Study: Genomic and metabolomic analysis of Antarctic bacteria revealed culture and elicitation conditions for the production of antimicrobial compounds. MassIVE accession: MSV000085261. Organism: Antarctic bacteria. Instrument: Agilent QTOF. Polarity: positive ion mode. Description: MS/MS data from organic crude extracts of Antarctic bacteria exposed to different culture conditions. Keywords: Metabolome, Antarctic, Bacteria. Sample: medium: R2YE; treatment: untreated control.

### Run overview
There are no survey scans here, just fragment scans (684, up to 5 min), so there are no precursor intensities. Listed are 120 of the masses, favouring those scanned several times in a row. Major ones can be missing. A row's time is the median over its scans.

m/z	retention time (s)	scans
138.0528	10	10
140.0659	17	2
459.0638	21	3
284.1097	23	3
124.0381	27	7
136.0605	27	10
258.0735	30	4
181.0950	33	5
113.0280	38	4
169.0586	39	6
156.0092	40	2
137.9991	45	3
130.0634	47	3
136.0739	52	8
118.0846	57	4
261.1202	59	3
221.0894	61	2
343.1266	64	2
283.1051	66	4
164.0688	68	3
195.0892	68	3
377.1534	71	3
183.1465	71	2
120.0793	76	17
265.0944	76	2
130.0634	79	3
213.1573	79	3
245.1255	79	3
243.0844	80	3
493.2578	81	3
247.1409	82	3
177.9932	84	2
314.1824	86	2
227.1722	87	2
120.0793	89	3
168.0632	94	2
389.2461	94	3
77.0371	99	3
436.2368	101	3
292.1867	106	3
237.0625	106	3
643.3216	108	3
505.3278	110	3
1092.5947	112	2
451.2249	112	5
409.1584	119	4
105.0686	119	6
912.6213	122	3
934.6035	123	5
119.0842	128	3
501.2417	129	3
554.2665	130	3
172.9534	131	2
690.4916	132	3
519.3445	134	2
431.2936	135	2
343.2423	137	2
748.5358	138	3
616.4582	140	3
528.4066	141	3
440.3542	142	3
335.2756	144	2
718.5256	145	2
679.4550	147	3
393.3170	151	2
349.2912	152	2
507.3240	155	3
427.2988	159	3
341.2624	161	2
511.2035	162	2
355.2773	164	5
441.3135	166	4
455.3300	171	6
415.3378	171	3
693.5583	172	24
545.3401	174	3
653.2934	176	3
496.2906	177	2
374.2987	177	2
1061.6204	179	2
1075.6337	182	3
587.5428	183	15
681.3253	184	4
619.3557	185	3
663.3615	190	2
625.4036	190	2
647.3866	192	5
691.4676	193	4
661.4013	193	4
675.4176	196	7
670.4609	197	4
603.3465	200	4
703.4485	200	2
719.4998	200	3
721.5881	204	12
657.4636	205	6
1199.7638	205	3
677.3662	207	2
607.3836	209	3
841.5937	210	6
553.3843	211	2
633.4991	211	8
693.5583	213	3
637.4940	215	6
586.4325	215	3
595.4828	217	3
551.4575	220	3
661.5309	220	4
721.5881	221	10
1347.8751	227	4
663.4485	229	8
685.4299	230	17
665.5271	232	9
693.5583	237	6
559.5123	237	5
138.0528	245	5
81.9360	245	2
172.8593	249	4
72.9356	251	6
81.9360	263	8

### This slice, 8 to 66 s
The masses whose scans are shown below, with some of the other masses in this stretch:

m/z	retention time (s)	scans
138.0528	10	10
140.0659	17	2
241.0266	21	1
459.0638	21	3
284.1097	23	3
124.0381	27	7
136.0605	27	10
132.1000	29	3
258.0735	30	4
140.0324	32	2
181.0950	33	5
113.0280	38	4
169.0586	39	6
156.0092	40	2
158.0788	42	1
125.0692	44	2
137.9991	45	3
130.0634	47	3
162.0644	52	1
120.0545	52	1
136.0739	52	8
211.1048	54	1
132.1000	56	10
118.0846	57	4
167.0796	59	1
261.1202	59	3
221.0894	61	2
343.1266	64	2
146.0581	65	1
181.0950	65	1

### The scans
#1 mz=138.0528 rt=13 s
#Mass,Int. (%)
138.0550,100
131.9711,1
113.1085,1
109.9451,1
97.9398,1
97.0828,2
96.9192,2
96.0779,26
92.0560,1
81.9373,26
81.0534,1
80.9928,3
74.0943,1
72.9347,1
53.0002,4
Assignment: Best ion formula, uncertain: C7H8NO2+.

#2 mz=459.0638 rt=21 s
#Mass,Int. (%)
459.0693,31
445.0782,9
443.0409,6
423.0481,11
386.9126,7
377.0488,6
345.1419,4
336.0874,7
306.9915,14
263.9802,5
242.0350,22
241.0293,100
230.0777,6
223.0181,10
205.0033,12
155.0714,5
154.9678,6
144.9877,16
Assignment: Tentative formulas, best first: C24H15N2O6S+ 0.21. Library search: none.

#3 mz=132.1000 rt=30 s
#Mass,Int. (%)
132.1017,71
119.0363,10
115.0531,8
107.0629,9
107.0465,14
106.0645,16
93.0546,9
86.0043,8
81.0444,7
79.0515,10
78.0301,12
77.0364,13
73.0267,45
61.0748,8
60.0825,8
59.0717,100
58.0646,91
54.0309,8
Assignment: Composition C6H14NO2+; not identified further. This scan alone may not settle the call. Confidence 0.97.
Structure candidates, most likely first: (2-hydroxy-3-oxopropyl)-trimethylazanium, C[N+](C)(C)CC(O)C=O as [M]+ 16%; Beta-alanine betaine, C[N+](C)(C)CCC(=O)[O-] as [M+H]+ 7%; not listed 77%
Assigned peaks: m/z 132.1017 C6H14NO2+ precursor; m/z 73.0267 C3H5O2+; m/z 58.0646 C3H8N+

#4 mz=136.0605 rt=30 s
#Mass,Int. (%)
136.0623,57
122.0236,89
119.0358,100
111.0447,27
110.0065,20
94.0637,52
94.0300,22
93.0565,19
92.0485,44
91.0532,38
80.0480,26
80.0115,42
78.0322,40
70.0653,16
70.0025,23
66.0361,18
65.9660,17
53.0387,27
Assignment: Best ion formula, uncertain: C5H6N5+. Much of the strong signal is not assigned to this ion.

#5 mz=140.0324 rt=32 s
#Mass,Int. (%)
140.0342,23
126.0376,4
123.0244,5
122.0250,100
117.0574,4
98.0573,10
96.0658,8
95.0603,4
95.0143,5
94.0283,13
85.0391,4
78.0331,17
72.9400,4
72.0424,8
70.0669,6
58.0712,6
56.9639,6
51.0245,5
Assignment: Best ion formula, uncertain: C6H6NO3+.

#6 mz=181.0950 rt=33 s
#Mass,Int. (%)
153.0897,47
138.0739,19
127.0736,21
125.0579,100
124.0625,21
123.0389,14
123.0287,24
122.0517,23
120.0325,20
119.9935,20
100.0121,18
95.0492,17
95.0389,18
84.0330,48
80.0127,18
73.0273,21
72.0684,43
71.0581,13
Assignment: Best ion formula, uncertain: C9H13N2O2+. This scan alone may not settle the call. Confidence 0.88.
Assigned peaks: m/z 127.0736 C7H11O2+; m/z 125.0579 C7H9O2+; m/z 95.0492 C6H7O+; m/z 80.0127 C4H2NO+; m/z 73.0273 C3H5O2+

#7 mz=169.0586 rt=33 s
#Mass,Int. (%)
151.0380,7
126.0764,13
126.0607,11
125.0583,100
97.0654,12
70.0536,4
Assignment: Best ion formula, uncertain: C7H9N2O3+. This scan alone may not settle the call.

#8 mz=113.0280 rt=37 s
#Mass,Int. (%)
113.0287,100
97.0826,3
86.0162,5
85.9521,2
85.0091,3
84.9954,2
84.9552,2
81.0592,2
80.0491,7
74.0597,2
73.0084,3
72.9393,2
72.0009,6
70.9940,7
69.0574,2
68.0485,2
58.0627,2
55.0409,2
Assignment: Neutral losses: HCN to 86.0162. No formula scored well. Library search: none.

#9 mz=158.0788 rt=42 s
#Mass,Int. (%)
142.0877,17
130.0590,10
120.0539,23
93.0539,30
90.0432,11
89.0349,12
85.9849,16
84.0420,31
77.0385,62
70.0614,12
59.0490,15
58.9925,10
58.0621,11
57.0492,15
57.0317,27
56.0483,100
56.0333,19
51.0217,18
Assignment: Composition C7H12NO3+; not identified further. This scan alone may not settle the call. Confidence 0.93.
Assigned peaks: m/z 93.0539 C3H9O3+; m/z 77.0385 C6H5+; m/z 59.0490 C3H7O+; m/z 57.0317 C3H5O+; m/z 56.0483 C3H6N+; m/z 51.0217 C4H3+

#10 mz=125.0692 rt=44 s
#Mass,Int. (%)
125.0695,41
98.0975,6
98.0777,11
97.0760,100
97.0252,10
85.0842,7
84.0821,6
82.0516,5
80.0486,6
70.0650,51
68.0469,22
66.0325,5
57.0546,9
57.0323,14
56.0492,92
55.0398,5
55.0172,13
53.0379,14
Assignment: Composition C6H9N2O+; not identified further. Confidence 1.00.
Assigned peaks: m/z 125.0695 C6H9N2O+ precursor; m/z 97.0760 C5H9N2+; m/z 80.0486 C5H6N+; m/z 70.0650 C4H8N+; m/z 66.0325 C4H4N+; m/z 57.0323 C3H5O+; m/z 56.0492 C3H6N+; m/z 55.0172 C3H3O+; m/z 53.0379 C4H5+

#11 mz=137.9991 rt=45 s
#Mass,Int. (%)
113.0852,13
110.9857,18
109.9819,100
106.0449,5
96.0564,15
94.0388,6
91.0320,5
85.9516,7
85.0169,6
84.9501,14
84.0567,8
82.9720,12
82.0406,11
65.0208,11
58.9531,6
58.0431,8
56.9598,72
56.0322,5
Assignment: Reads as inorganic or metal-containing ion. Confidence 0.80.

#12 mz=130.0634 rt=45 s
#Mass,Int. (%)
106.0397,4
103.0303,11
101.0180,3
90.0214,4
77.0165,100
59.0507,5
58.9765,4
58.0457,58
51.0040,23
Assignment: Best ion formula, uncertain: C9H8N+. This scan alone may not settle the call. Much of the strong signal is not assigned to this ion.

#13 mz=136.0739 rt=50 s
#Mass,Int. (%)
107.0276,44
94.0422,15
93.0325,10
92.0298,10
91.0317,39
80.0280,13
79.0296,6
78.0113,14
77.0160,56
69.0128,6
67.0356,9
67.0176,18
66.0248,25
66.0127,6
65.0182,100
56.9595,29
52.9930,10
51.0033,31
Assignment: Best ion formula, uncertain: C8H10NO+. This scan alone may not settle the call. Much of the strong signal is not assigned to this ion.

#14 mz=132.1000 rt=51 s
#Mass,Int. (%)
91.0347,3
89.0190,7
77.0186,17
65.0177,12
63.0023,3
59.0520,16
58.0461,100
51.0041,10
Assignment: Best ion formula, uncertain: C6H14NO2+. This scan alone may not settle the call. Much of the strong signal is not assigned to this ion.

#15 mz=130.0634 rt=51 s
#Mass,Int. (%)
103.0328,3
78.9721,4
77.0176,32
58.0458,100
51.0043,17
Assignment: Best ion formula, uncertain: C9H8N+. This scan alone may not settle the call. Much of the strong signal is not assigned to this ion.

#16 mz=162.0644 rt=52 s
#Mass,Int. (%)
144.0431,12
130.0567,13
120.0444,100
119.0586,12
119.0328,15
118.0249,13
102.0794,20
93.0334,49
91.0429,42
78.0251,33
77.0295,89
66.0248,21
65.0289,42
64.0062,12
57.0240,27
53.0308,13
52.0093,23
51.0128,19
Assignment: Best ion formula, uncertain: C8H8N3O+. This scan alone may not settle the call. Much of the strong signal is not assigned to this ion.

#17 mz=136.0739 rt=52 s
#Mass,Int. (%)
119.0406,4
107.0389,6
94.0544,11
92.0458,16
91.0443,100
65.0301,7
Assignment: Composition C8H10NO+; not identified further. This scan alone may not settle the call. Much of the strong signal is not assigned to this ion.

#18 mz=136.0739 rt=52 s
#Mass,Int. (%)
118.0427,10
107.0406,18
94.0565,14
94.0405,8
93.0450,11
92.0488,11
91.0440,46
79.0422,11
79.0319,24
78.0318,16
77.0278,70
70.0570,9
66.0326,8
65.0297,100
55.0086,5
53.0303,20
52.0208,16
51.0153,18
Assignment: Composition C8H10NO+; not identified further. This scan alone may not settle the call. Much of the strong signal is not assigned to this ion.

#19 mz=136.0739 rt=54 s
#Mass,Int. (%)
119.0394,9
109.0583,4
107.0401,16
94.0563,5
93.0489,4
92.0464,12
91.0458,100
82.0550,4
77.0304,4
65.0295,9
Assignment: Composition C8H10NO+; not identified further. This scan alone may not settle the call. Much of the strong signal is not assigned to this ion.

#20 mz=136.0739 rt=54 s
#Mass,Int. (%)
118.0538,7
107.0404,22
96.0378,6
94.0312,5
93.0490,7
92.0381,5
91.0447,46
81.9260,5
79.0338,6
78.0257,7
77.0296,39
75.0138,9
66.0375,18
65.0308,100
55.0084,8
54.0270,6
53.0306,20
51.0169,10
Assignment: Best ion formula, uncertain: C8H10NO+. This scan alone may not settle the call. Much of the strong signal is not assigned to this ion.

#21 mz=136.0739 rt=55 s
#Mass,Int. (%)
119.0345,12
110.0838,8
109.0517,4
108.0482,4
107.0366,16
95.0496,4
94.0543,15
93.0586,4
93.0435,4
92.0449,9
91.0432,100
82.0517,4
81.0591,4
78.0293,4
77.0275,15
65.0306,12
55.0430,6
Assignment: Composition C8H10NO+; not identified further. This scan alone may not settle the call. Much of the strong signal is not assigned to this ion.

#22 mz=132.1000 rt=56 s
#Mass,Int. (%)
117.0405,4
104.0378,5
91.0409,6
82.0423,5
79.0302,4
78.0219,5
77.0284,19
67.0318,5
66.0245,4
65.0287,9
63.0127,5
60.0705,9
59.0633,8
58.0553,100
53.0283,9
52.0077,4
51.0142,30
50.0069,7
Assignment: Best ion formula, uncertain: C6H14NO2+. This scan alone may not settle the call. Much of the strong signal is not assigned to this ion.

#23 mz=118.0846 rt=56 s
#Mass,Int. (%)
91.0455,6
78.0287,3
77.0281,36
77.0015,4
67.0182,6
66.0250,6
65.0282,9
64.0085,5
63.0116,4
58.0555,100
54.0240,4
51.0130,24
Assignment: Best ion formula, uncertain: C5H12NO2+. This scan alone may not settle the call. Much of the strong signal is not assigned to this ion.

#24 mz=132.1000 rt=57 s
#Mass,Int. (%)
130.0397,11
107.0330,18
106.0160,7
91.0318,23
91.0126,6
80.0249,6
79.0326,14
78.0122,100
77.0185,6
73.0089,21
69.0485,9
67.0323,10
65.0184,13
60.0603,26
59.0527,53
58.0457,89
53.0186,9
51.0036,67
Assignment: Best ion formula, uncertain: C6H14NO2+. This scan alone may not settle the call. Much of the strong signal is not assigned to this ion.

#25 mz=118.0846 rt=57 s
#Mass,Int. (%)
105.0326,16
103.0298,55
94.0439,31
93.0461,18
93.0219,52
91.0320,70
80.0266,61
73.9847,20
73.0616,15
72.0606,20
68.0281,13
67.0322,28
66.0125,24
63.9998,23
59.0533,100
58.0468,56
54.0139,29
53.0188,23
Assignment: Best ion formula, uncertain: C5H12NO2+. This scan alone may not settle the call.

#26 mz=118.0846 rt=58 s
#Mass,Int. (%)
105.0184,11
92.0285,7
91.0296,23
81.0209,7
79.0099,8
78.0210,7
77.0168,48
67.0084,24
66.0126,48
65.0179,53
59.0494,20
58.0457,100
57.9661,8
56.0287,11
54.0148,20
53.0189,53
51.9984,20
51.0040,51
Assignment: Best ion formula, uncertain: C5H12NO2+. This scan alone may not settle the call. Much of the strong signal is not assigned to this ion.

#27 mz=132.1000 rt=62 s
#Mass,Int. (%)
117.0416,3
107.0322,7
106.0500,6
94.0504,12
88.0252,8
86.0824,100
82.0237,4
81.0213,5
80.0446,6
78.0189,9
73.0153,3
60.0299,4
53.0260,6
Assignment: Best ion formula, uncertain: C6H14NO2+. This scan alone may not settle the call.

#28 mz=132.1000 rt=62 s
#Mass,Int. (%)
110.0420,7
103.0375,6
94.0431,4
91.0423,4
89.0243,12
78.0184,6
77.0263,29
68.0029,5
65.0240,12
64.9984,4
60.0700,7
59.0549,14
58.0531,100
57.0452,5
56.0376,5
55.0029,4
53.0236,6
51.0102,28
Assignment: Best ion formula, uncertain: C6H14NO2+. This scan alone may not settle the call. Much of the strong signal is not assigned to this ion.

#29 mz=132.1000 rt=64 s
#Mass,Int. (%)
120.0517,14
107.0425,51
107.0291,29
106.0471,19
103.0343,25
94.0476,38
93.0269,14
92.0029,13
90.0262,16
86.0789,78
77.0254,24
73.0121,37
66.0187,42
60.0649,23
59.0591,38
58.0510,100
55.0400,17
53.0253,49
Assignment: Best ion formula, uncertain: C6H14NO2+. This scan alone may not settle the call. Much of the strong signal is not assigned to this ion.

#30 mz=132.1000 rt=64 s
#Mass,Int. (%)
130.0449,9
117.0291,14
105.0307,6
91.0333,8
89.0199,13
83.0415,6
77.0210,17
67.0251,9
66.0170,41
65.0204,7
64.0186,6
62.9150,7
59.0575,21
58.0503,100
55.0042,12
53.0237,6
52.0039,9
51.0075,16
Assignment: Best ion formula, uncertain: C6H14NO2+. This scan alone may not settle the call. Much of the strong signal is not assigned to this ion.

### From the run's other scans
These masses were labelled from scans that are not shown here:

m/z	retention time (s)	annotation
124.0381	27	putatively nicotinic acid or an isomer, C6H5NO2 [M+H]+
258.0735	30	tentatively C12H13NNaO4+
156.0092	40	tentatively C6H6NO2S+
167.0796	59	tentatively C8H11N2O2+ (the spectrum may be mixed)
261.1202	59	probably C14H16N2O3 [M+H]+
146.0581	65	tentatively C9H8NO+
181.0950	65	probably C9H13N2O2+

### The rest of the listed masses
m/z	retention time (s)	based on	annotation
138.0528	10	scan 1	tentatively C7H8NO2+
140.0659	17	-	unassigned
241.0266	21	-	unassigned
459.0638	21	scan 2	unassigned
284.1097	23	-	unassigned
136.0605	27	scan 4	tentatively C5H6N5+ (the spectrum may be mixed)
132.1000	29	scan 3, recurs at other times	probably C6H14NO2+ (perhaps background, or a peak's tail)
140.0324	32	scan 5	tentatively C6H6NO3+
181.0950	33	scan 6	tentatively C9H13N2O2+
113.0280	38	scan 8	unassigned
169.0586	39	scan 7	tentatively C7H9N2O3+
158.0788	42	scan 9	probably C7H12NO3+
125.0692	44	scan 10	C6H9N2O+
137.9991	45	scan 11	probably an inorganic or metal-containing ion
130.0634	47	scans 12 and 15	tentatively C9H8N+ (the spectrum may be mixed)
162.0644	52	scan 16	tentatively C8H8N3O+ (the spectrum may be mixed)
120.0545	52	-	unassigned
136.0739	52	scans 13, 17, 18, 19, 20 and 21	tentatively C8H10NO+ (the spectrum may be mixed)
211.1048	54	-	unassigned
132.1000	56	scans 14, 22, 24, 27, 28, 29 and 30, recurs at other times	tentatively C6H14NO2+ (the spectrum may be mixed) (perhaps background, or a peak's tail)
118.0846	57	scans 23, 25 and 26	tentatively C5H12NO2+ (the spectrum may be mixed)
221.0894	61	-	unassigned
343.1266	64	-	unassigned